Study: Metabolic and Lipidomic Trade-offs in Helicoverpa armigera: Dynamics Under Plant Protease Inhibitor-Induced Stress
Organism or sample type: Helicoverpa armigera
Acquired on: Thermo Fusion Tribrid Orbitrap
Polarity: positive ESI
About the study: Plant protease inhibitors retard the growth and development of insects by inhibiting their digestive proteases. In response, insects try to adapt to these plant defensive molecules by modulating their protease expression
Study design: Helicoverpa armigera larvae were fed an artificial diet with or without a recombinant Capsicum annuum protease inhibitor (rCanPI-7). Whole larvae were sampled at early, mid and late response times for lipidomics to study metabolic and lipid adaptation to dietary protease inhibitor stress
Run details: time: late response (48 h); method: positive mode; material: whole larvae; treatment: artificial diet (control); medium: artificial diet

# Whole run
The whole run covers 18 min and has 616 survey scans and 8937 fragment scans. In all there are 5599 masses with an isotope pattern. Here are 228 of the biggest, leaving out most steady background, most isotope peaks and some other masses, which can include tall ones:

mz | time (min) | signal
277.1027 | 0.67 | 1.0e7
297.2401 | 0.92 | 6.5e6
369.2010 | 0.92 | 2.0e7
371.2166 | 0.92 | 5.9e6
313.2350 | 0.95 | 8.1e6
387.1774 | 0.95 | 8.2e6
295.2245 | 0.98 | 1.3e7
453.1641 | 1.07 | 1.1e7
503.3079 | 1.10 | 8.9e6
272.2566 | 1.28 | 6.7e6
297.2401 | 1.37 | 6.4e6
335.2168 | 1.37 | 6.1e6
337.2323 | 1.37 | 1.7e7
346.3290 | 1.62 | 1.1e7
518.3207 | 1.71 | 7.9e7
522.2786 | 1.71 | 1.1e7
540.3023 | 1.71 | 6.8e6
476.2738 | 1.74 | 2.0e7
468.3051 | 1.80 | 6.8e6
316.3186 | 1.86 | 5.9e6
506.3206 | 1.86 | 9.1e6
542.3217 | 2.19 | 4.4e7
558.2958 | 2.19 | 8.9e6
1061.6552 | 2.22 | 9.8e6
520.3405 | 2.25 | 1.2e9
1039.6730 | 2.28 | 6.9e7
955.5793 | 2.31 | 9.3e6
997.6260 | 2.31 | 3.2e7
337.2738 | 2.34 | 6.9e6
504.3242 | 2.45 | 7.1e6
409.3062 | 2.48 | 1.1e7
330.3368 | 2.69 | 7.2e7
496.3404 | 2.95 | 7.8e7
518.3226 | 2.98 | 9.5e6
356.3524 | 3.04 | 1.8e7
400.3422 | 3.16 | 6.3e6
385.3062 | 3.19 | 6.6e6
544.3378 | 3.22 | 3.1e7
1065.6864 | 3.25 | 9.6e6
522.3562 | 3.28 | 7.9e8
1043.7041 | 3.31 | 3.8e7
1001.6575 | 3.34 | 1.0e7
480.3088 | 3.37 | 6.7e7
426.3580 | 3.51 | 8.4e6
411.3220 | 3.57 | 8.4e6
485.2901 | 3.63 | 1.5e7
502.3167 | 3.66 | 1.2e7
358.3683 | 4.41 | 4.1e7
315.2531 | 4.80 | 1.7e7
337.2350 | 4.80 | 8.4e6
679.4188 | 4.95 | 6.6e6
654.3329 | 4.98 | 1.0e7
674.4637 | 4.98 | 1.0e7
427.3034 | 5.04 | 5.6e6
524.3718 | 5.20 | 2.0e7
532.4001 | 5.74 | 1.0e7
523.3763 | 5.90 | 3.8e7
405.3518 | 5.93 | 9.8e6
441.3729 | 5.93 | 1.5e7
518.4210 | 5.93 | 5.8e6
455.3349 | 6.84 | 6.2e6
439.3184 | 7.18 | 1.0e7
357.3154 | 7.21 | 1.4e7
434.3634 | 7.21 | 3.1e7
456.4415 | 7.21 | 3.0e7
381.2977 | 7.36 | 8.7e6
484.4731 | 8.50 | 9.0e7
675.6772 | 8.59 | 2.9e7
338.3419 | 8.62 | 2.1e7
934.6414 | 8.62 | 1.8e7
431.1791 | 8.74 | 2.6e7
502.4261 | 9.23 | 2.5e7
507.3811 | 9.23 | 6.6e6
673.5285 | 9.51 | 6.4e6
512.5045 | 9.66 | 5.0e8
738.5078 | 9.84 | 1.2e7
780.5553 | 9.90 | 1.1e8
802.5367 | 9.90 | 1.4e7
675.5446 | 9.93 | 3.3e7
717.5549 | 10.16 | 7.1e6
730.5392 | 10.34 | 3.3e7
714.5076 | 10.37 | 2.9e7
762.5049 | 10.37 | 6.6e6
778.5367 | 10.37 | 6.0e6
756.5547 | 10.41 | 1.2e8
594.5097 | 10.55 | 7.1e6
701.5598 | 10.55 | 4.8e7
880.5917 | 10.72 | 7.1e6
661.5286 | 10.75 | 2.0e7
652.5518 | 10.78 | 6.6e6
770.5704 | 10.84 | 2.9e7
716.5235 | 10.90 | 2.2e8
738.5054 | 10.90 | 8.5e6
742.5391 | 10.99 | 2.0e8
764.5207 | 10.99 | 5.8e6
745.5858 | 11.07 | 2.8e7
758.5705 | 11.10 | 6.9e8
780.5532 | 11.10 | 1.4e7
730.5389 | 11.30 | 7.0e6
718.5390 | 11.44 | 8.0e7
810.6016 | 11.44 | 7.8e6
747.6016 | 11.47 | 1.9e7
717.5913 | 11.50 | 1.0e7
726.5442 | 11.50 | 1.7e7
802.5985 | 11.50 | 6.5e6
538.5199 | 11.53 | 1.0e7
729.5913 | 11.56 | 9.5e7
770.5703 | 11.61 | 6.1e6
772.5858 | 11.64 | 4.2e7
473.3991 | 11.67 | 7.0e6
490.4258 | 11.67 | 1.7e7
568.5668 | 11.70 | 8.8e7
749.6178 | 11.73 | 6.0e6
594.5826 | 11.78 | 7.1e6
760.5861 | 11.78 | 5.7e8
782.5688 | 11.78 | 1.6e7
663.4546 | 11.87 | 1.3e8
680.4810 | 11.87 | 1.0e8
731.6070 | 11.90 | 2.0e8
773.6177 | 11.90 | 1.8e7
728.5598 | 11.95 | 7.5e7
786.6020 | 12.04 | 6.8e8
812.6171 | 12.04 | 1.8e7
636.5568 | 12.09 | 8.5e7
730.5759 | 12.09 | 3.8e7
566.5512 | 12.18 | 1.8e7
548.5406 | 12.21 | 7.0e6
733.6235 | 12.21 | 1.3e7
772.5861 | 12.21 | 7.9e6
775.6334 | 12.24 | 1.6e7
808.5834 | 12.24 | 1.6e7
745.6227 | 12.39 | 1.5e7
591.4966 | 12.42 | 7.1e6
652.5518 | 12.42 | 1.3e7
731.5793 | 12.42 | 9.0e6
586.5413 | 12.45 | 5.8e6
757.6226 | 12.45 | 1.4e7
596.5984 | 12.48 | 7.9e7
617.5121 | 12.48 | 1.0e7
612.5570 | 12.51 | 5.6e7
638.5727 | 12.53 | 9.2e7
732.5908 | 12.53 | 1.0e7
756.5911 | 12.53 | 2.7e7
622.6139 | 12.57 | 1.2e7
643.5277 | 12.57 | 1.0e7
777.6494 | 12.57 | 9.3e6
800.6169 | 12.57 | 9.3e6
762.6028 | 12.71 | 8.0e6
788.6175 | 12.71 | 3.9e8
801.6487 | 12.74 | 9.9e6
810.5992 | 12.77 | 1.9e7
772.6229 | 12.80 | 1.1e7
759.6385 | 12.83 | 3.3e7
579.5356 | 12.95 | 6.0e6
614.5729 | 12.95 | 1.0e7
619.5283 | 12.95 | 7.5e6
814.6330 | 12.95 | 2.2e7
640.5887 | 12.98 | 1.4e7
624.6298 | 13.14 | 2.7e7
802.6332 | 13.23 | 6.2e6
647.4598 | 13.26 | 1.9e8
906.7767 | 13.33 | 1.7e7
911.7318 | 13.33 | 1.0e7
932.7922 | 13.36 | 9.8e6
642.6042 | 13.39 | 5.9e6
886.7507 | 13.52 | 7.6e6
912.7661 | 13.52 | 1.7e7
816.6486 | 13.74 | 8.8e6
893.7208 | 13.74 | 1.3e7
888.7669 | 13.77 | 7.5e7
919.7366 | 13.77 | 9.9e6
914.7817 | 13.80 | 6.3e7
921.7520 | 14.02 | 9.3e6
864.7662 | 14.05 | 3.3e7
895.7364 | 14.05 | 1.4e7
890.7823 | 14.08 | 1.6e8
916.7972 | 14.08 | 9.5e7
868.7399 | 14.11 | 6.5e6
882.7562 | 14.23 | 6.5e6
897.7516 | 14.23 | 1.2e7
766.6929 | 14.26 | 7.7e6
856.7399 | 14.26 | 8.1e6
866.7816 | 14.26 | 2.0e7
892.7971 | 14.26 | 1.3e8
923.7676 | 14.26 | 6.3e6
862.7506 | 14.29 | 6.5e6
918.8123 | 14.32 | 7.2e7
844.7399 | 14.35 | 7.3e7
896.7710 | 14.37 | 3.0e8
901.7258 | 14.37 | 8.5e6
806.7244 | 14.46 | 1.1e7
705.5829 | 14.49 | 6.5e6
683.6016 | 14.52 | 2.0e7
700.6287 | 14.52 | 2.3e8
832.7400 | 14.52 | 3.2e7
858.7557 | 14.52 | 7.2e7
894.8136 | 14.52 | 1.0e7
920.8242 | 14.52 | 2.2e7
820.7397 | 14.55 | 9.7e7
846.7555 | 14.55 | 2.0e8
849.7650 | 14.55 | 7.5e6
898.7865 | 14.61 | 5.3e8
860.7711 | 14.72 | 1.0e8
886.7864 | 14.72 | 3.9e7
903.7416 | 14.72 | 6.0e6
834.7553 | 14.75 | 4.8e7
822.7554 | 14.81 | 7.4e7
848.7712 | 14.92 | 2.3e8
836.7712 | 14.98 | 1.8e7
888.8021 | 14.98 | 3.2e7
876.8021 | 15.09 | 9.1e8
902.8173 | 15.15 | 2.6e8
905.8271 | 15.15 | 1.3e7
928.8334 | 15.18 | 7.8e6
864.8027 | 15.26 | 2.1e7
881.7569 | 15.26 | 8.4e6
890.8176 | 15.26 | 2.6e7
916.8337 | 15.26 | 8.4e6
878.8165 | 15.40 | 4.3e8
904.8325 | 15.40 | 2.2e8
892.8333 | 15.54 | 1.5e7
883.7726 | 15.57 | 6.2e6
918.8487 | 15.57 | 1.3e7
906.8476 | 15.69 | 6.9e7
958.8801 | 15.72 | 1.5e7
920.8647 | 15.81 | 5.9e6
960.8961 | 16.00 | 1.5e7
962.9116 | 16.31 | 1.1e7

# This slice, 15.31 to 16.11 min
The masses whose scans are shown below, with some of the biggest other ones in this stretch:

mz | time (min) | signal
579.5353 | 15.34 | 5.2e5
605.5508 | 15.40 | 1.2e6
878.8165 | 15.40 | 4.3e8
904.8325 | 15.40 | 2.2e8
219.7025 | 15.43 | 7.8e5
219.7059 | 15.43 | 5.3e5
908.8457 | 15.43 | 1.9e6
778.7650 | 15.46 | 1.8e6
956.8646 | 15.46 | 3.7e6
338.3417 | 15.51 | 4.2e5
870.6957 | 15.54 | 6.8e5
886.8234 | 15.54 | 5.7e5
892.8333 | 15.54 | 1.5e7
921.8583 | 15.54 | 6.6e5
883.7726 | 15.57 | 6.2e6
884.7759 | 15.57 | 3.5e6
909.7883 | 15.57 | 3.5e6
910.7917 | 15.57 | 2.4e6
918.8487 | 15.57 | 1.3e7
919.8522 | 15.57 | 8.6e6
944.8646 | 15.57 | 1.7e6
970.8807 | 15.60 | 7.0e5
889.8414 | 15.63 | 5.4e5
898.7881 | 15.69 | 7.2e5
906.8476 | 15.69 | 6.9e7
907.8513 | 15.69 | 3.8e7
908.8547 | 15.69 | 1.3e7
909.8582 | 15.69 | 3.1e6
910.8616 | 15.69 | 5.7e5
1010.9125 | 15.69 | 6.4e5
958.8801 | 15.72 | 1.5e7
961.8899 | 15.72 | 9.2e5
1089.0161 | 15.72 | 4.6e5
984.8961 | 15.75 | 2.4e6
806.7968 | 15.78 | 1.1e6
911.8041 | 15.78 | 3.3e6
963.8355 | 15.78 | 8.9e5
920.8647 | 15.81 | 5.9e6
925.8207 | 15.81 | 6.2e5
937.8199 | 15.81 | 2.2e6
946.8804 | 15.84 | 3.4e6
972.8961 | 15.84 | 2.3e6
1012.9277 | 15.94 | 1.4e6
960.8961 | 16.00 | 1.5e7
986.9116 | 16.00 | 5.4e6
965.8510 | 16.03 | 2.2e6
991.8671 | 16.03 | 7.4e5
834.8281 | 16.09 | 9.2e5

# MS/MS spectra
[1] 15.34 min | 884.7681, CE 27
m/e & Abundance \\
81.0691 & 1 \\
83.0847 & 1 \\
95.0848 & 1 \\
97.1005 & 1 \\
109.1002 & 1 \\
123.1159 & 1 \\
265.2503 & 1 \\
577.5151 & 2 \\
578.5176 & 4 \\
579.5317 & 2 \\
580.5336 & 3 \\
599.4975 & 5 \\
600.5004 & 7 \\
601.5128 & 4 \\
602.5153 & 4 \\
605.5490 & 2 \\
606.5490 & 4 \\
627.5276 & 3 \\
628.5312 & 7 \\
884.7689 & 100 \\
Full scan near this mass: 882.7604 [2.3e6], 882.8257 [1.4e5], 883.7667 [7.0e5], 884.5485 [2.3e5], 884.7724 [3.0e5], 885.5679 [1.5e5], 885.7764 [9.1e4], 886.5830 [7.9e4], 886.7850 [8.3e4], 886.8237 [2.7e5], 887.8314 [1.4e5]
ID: Ion formula C56H102NO6+; adduct and structure open. This scan alone may not settle the call.

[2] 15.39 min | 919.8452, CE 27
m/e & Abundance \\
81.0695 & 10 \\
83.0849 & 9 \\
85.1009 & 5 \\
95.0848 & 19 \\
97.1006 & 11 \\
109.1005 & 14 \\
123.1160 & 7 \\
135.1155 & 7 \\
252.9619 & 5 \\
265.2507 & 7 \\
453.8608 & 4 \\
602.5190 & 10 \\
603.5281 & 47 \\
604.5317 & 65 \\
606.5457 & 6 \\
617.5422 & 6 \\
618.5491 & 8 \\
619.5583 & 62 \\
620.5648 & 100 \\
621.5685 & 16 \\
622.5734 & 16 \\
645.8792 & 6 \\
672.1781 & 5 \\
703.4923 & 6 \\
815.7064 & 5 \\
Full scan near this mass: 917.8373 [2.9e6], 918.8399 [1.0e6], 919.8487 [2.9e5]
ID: Tentative composition C57H111N2O6+. This ion alone may not settle the call.
Peak assignments: m/z 81.0695 C6H9+ | m/z 83.0849 C6H11+ | m/z 85.1009 C6H13+ | m/z 95.0848 C7H11+ | m/z 97.1006 C7H13+ | m/z 109.1005 C8H13+ | m/z 123.1160 C9H15+ | m/z 135.1155 C10H15+ | m/z 265.2507 C18H33O+ | m/z 603.5281 C34H71N2O6+ | m/z 617.5422 C35H73N2O6+ | m/z 619.5583 C35H75N2O6+ | m/z 622.5734 C39H76NO4+

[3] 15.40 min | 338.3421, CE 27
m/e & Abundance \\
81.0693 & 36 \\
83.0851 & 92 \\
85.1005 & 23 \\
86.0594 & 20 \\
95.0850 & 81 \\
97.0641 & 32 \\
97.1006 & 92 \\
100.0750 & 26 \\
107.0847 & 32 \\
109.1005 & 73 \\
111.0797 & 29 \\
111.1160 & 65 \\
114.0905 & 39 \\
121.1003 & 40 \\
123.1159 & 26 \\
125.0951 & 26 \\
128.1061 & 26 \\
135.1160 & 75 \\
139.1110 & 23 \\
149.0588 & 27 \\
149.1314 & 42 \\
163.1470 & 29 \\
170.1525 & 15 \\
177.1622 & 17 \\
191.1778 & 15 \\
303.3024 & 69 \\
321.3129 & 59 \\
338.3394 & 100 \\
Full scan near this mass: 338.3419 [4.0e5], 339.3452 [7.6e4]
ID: C22H44NO+; most likely C22H43NO as [M+H]+. No structure assigned.
Peak assignments: m/z 81.0693 C6H9+ | m/z 83.0851 C6H11+ | m/z 85.1005 C6H13+ | m/z 86.0594 C4H8NO+ | m/z 95.0850 C7H11+ | m/z 97.0641 C6H9O+ | m/z 97.1006 C7H13+ | m/z 100.0750 C5H10NO+ | m/z 107.0847 C8H11+ | m/z 109.1005 C8H13+ | m/z 111.0797 C7H11O+ | m/z 111.1160 C8H15+ | m/z 114.0905 C6H12NO+ | m/z 121.1003 C9H13+ | m/z 123.1159 C9H15+ | m/z 125.0951 C8H13O+ | m/z 128.1061 C7H14NO+ | m/z 135.1160 C10H15+ | m/z 139.1110 C9H15O+ | m/z 149.1314 C11H17+ | m/z 163.1470 C12H19+ | m/z 170.1525 C10H20NO+ | m/z 177.1622 C13H21+ | m/z 303.3024 C22H39+ (H2O + NH3 lost) | m/z 321.3129 C22H41O+ (NH3 lost) | m/z 338.3394 precursor

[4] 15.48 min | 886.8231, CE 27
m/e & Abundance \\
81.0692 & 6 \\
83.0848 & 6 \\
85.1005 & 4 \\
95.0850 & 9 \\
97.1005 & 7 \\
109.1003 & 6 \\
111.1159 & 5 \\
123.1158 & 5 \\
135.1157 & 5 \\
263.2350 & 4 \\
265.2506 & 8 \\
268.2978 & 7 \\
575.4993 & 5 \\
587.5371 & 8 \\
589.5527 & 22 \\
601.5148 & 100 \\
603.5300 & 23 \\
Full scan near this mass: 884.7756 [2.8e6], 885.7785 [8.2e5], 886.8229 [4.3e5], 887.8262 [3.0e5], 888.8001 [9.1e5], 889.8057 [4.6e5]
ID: C57H108NO5+; most likely C57H104O5 as [M+NH4]+. No structure assigned.
Peak assignments: m/z 81.0692 C6H9+ | m/z 83.0848 C6H11+ | m/z 85.1005 C6H13+ | m/z 95.0850 C7H11+ | m/z 97.1005 C7H13+ | m/z 109.1003 C8H13+ | m/z 111.1159 C8H15+ | m/z 123.1158 C9H15+ | m/z 135.1157 C10H15+ | m/z 263.2350 C18H31O+ | m/z 265.2506 C18H33O+ | m/z 268.2978 C18H38N+ | m/z 575.4993 C37H67O4+ | m/z 587.5371 C39H71O3+ | m/z 589.5527 C39H73O3+ | m/z 601.5148 C39H69O4+ | m/z 603.5300 C39H71O4+

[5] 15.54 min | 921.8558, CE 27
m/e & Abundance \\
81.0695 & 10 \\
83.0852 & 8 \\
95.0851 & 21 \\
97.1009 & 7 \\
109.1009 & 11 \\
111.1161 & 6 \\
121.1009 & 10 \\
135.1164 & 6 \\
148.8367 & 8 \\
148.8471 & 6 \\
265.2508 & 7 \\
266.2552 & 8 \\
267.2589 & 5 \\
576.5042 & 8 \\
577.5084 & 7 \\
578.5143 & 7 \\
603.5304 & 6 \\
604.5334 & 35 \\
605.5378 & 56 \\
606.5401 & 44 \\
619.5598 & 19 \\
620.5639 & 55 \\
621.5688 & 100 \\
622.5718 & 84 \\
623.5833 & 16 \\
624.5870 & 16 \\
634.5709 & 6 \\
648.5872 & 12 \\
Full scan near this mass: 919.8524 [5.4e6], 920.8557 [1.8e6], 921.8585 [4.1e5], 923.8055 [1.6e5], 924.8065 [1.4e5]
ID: Tentative composition C57H113N2O6+. This ion alone may not settle the call.
Peak assignments: m/z 81.0695 C6H9+ | m/z 83.0852 C6H11+ | m/z 95.0851 C7H11+ | m/z 97.1009 C7H13+ | m/z 109.1009 C8H13+ | m/z 111.1161 C8H15+ | m/z 121.1009 C9H13+ | m/z 135.1164 C10H15+ | m/z 265.2508 C18H33O+ | m/z 606.5401 C38H72NO4+ | m/z 622.5718 C39H76NO4+ | m/z 624.5870 C39H78NO4+ | m/z 634.5709 C40H76NO4+ | m/z 648.5872 C41H78NO4+

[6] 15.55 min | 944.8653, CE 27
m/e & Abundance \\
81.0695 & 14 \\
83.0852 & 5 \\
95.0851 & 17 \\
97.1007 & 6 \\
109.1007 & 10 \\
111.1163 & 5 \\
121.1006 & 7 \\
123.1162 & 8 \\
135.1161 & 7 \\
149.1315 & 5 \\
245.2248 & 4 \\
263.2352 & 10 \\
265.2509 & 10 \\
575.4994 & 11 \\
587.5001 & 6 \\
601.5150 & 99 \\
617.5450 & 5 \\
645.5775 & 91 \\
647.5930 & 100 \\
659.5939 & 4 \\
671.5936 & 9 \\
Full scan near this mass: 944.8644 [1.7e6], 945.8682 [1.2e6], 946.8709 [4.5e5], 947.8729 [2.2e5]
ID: Level 3: TG 57:3 | C60H110O6 | [M+NH4]+. Sum composition; the individual chains are not resolved.
Peak assignments: m/z 81.0695 C6H9+ | m/z 83.0852 C6H11+ | m/z 95.0851 C7H11+ | m/z 97.1007 C7H13+ | m/z 109.1007 C8H13+ | m/z 111.1163 C8H15+ | m/z 121.1006 C9H13+ | m/z 123.1162 C9H15+ | m/z 135.1161 C10H15+ | m/z 149.1315 C11H17+ | m/z 245.2248 C18H29+ | m/z 263.2352 C18H31O+ | m/z 265.2509 C18H33O+ | m/z 575.4994 C37H67O4+ | m/z 587.5001 C38H67O4+ | m/z 601.5150 C39H69O4+ | m/z 617.5450 C40H73O4+ | m/z 645.5775 C42H77O4+ | m/z 647.5930 C42H79O4+ | m/z 659.5939 C43H79O4+ | m/z 671.5936 C44H79O4+

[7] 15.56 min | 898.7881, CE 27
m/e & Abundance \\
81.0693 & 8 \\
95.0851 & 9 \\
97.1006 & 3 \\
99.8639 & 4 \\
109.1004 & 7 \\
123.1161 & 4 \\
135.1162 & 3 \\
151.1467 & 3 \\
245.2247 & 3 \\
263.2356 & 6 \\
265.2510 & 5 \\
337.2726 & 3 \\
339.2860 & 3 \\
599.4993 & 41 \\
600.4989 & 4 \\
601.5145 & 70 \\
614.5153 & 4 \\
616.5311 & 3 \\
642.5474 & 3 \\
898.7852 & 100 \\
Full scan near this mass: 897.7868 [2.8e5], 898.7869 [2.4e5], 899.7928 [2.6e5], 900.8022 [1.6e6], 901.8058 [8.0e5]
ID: C57H104NO6+; most likely C57H100O6 as [M+NH4]+. No structure assigned.
Peak assignments: m/z 81.0693 C6H9+ | m/z 95.0851 C7H11+ | m/z 97.1006 C7H13+ | m/z 109.1004 C8H13+ | m/z 123.1161 C9H15+ | m/z 135.1162 C10H15+ | m/z 151.1467 C11H19+ | m/z 245.2247 C18H29+ | m/z 263.2356 C18H31O+ | m/z 265.2510 C18H33O+ | m/z 337.2726 C21H37O3+ | m/z 339.2860 C21H39O3+ | m/z 599.4993 C39H67O4+ | m/z 601.5145 C39H69O4+ | m/z 898.7852 precursor

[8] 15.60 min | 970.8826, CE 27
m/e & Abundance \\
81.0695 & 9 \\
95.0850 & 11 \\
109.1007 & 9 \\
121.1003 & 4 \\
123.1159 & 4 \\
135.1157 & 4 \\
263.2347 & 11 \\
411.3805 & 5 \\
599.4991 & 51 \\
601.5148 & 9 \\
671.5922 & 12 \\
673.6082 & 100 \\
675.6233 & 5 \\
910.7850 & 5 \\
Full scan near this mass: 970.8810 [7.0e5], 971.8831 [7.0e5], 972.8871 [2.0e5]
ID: Level 3: TG 59:4 | C62H112O6 | [M+NH4]+.
Peak assignments: m/z 81.0695 C6H9+ | m/z 95.0850 C7H11+ | m/z 109.1007 C8H13+ | m/z 121.1003 C9H13+ | m/z 123.1159 C9H15+ | m/z 135.1157 C10H15+ | m/z 263.2347 C18H31O+ | m/z 411.3805 C26H51O3+ | m/z 599.4991 C39H67O4+ | m/z 601.5148 C39H69O4+ | m/z 671.5922 C44H79O4+ | m/z 673.6082 C44H81O4+ | m/z 675.6233 C44H83O4+

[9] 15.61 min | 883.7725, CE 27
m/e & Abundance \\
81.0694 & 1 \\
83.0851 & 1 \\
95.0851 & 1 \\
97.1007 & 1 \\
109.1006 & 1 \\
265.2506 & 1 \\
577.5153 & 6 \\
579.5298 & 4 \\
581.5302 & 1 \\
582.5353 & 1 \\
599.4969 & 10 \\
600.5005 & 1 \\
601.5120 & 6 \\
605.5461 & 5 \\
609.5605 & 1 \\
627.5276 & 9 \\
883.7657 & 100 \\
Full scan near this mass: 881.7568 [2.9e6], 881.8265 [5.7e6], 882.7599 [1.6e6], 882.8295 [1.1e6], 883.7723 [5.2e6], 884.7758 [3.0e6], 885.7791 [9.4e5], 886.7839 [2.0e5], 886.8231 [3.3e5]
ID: C55H104NaO6+; most likely C55H104O6 as [M+Na]+. No structure assigned.
Peak assignments: m/z 81.0694 C6H9+ | m/z 83.0851 C6H11+ | m/z 95.0851 C7H11+ | m/z 97.1007 C7H13+ | m/z 109.1006 C8H13+ | m/z 265.2506 C18H33O+ | m/z 599.4969 C37H68NaO4+ | m/z 601.5120 C37H70NaO4+ | m/z 627.5276 C39H72NaO4+ | m/z 883.7657 precursor

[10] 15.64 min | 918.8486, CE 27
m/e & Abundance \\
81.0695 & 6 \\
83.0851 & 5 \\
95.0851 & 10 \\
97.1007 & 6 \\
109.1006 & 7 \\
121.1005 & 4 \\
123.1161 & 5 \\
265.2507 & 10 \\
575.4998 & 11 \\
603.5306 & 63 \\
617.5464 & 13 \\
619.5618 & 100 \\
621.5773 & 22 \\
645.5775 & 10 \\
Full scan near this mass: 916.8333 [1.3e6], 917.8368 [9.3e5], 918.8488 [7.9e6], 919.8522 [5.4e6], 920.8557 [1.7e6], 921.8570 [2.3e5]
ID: Lipid: TG 55:2 (C58H108O6, [M+NH4]+).
Peak assignments: m/z 81.0695 C6H9+ | m/z 83.0851 C6H11+ | m/z 95.0851 C7H11+ | m/z 97.1007 C7H13+ | m/z 109.1006 C8H13+ | m/z 121.1005 C9H13+ | m/z 123.1161 C9H15+ | m/z 265.2507 C18H33O+ | m/z 575.4998 C37H67O4+ | m/z 603.5306 C39H71O4+ | m/z 617.5464 C40H73O4+ | m/z 619.5618 C40H75O4+ | m/z 621.5773 C40H77O4+ | m/z 645.5775 C42H77O4+

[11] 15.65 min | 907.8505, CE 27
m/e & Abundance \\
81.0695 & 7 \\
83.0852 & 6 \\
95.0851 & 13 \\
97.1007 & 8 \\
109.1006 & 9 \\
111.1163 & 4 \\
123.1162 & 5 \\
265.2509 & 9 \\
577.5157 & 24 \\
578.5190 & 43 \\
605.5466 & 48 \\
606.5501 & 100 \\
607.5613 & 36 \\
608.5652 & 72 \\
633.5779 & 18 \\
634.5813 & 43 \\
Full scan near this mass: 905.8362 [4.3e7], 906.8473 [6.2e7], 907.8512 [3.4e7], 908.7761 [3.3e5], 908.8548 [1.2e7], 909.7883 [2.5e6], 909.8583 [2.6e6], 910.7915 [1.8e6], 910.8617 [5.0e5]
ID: Ion formula C57H112NO6+; adduct and structure open. The selected precursor is its M+1 isotope peak.

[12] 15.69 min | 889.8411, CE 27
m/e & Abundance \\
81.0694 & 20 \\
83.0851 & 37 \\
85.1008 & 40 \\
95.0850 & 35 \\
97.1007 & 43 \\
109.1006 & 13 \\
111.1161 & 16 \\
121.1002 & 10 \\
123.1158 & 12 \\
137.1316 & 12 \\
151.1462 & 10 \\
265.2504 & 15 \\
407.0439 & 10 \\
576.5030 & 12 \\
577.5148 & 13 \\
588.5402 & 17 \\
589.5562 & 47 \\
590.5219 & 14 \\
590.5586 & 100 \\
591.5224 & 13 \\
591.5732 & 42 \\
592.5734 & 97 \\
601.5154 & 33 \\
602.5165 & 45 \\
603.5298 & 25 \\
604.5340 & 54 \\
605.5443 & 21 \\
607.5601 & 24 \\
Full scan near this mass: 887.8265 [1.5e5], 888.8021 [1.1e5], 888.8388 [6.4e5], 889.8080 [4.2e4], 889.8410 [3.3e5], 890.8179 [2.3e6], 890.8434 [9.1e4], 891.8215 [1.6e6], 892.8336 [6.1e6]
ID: Tentative composition C57H110NO5+.

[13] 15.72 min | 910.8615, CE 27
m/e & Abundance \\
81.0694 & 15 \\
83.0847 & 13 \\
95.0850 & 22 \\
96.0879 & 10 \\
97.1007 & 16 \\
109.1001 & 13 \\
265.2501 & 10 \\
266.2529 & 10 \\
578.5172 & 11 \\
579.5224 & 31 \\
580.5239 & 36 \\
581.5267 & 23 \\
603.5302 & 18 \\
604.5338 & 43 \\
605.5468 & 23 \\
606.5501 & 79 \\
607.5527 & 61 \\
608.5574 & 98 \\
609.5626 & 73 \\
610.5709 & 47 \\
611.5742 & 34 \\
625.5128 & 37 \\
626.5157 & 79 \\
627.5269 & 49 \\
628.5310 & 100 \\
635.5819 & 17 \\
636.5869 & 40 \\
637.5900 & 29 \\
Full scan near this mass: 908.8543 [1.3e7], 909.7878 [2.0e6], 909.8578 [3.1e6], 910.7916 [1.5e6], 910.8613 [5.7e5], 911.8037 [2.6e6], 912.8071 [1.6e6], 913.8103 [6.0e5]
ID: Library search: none. No confident formula. Low-mass fragments fit 109.1001 C8H13+, 97.1007 C7H13+, 95.0850 C7H11+, 83.0847 C6H11+, 81.0694 C6H9+. The spectrum may be mixed.

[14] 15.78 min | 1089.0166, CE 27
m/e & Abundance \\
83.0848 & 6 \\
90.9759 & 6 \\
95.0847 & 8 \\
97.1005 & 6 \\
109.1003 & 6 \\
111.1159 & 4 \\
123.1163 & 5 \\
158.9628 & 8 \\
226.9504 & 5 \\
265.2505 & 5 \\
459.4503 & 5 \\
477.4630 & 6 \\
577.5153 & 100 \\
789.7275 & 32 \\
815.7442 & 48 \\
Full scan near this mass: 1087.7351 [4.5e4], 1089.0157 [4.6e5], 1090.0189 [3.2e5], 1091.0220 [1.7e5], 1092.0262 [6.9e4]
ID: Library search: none. No confident formula. Low-mass fragments fit 109.1003 C8H13+, 97.1005 C7H13+, 95.0847 C7H11+, 83.0848 C6H11+.

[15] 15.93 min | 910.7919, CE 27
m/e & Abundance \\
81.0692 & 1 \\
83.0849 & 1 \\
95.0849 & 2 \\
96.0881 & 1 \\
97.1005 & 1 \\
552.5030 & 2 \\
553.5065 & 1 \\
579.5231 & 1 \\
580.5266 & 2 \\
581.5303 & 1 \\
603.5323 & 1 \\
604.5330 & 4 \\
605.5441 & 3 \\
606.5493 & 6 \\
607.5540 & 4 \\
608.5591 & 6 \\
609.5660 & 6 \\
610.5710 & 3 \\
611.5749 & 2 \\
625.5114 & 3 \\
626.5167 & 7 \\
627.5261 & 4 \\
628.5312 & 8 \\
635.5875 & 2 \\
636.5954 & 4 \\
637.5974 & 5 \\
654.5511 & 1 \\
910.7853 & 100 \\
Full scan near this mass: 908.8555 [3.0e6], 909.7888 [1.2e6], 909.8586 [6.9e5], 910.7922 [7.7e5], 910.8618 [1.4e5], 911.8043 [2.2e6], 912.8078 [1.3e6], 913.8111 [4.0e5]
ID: Tentative composition C57H106NaO6+. The selected precursor is its M+1 isotope peak.

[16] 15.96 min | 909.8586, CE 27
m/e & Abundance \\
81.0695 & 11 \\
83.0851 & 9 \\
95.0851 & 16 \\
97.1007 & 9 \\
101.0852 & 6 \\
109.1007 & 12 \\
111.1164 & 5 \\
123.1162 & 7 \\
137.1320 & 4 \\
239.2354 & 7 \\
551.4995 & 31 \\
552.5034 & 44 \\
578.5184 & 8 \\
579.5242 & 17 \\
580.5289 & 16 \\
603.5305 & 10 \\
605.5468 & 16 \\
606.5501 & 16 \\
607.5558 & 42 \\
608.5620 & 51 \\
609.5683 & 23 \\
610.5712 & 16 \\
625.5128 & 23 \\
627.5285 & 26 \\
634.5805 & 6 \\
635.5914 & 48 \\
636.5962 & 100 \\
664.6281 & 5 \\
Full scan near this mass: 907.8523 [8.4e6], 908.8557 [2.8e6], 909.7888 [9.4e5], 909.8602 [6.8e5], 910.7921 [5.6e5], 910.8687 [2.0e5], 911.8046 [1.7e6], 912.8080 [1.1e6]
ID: Ion formula C56H113N2O6+; adduct and structure open. This ion alone may not settle the call. The spectrum may be mixed.

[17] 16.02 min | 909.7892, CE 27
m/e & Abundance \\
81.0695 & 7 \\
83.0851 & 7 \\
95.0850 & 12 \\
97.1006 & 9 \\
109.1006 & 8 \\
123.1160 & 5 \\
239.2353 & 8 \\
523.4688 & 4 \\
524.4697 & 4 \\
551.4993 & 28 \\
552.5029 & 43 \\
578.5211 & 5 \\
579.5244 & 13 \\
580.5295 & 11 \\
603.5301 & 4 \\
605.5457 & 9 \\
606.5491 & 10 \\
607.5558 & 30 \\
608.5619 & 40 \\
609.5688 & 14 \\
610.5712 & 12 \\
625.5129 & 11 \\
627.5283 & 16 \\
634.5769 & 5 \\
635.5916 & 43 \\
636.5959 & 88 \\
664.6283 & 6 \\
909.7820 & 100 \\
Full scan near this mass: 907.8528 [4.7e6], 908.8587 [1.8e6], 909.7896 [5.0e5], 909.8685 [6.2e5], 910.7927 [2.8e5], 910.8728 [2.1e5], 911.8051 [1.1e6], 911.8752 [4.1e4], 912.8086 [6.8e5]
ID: Tentative composition C57H106NaO6+. This scan alone may not settle the call. Much of the strong signal is not assigned to this ion. The spectrum may be mixed.

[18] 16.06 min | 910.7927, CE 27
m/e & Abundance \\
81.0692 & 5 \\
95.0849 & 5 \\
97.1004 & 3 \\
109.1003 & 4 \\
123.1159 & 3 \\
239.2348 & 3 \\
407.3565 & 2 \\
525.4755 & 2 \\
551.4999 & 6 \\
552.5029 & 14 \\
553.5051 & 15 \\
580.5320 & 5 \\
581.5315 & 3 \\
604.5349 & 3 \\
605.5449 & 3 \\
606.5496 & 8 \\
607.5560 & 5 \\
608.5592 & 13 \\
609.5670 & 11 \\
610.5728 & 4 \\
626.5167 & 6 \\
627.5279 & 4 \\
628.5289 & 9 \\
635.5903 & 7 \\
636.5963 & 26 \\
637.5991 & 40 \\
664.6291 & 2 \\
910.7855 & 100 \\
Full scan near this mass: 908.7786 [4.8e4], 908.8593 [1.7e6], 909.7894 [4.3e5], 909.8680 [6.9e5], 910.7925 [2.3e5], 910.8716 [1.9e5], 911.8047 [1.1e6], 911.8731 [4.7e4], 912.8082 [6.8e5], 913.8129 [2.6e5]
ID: Tentative composition C57H106NaO6+. The selected precursor is its M+1 isotope peak.

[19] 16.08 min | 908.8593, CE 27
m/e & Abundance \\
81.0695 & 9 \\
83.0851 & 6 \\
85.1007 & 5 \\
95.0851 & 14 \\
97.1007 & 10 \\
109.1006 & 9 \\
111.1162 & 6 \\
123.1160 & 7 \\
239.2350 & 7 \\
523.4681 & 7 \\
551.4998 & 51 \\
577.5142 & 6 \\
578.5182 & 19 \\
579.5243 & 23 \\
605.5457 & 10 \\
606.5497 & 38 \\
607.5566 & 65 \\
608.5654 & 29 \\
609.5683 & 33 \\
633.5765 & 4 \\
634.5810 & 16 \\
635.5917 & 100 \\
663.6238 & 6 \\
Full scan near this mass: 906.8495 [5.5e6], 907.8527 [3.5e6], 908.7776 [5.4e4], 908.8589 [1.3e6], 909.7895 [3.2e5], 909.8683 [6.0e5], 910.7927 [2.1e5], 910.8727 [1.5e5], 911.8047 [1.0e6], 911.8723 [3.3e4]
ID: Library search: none. No confident formula. Low-mass fragments fit 123.1160 C9H15+, 111.1162 C8H15+, 109.1006 C8H13+, 97.1007 C7H13+, 95.0851 C7H11+, 83.0851 C6H11+, 81.0695 C6H9+.

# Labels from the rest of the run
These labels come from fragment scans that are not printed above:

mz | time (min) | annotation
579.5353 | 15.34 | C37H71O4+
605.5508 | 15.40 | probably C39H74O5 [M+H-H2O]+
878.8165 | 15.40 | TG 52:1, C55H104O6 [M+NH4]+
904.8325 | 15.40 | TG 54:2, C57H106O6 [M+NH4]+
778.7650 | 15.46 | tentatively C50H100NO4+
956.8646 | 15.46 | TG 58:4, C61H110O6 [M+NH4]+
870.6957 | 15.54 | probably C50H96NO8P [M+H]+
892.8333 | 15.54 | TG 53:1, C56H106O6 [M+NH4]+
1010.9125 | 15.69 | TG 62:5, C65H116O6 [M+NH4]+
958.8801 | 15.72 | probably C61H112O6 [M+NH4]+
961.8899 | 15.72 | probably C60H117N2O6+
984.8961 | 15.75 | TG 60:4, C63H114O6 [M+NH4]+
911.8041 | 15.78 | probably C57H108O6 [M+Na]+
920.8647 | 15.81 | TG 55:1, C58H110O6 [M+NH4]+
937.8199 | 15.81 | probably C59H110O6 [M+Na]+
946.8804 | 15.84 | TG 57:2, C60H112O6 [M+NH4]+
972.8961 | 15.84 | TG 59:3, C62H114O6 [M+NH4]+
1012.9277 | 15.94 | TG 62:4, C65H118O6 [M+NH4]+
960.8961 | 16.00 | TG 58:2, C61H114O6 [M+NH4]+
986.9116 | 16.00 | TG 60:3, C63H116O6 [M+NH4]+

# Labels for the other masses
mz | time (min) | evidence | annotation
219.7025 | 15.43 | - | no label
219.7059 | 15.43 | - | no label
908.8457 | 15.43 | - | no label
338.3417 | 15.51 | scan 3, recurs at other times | probably C22H43NO [M+H]+ (perhaps background, or a peak's tail)
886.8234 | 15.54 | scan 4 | probably C57H104O5 [M+NH4]+
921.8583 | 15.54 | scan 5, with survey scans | probably an isotope peak of 918.8487, and not the ion that its scan alone suggests
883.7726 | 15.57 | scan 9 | probably C55H104O6 [M+Na]+
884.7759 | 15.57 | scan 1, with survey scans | probably an isotope peak of 883.7726, and not the ion that its scan alone suggests
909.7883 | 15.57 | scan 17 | tentatively C57H106NaO6+ (the spectrum may be mixed)
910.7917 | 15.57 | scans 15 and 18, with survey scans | probably an isotope peak of 909.7883
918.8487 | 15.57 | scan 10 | TG 55:2, C58H108O6 [M+NH4]+
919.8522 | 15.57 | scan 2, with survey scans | probably an isotope peak of 918.8487, and not the ion that its scan alone suggests
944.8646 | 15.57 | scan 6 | TG 57:3, C60H110O6 [M+NH4]+
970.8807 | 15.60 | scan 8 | TG 59:4, C62H112O6 [M+NH4]+
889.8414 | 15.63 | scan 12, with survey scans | probably an isotope peak of 888.8388
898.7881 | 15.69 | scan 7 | probably C57H100O6 [M+NH4]+
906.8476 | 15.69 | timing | probably [M+NH4]+ of the molecule that gives 911.8041 (C57H108O6)
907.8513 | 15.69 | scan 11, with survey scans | probably an isotope peak of 906.8476
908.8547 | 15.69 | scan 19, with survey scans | probably an isotope peak of 906.8476
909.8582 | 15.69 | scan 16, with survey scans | probably an isotope peak of 906.8476, and not the ion that its scan alone suggests
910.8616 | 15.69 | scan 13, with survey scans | probably an isotope peak of 906.8476
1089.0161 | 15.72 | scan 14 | no label
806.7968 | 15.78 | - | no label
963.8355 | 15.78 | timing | probably [M+Na]+ of the molecule that gives 958.8801 (C61H112O6)
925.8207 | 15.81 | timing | probably [M+Na]+ of the molecule that gives 920.8647 (TG 55:1)
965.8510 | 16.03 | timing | probably [M+Na]+ of the molecule that gives 960.8961 (TG 58:2)
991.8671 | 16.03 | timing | probably [M+Na]+ of the molecule that gives 986.9116 (TG 60:3)
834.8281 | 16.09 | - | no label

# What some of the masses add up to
- At 15.72 min, 2 masses probably come from one molecule, C61H112O6: 958.8801 [M+NH4]+ and 963.8355 [M+Na]+.
- At 15.78 min, 2 masses probably come from one molecule, C57H108O6: 911.8041 [M+Na]+ and 906.8476 [M+NH4]+.
- At 15.81 min, 2 masses probably come from one molecule, TG 55:1 (C58H110O6): 920.8647 [M+NH4]+ and 925.8207 [M+Na]+.
- At 16.00 min, 2 masses probably come from one molecule, TG 58:2 (C61H114O6): 960.8961 [M+NH4]+ and 965.8510 [M+Na]+.
- At 16.00 min, 2 masses probably come from one molecule, TG 60:3 (C63H116O6): 986.9116 [M+NH4]+ and 991.8671 [M+Na]+.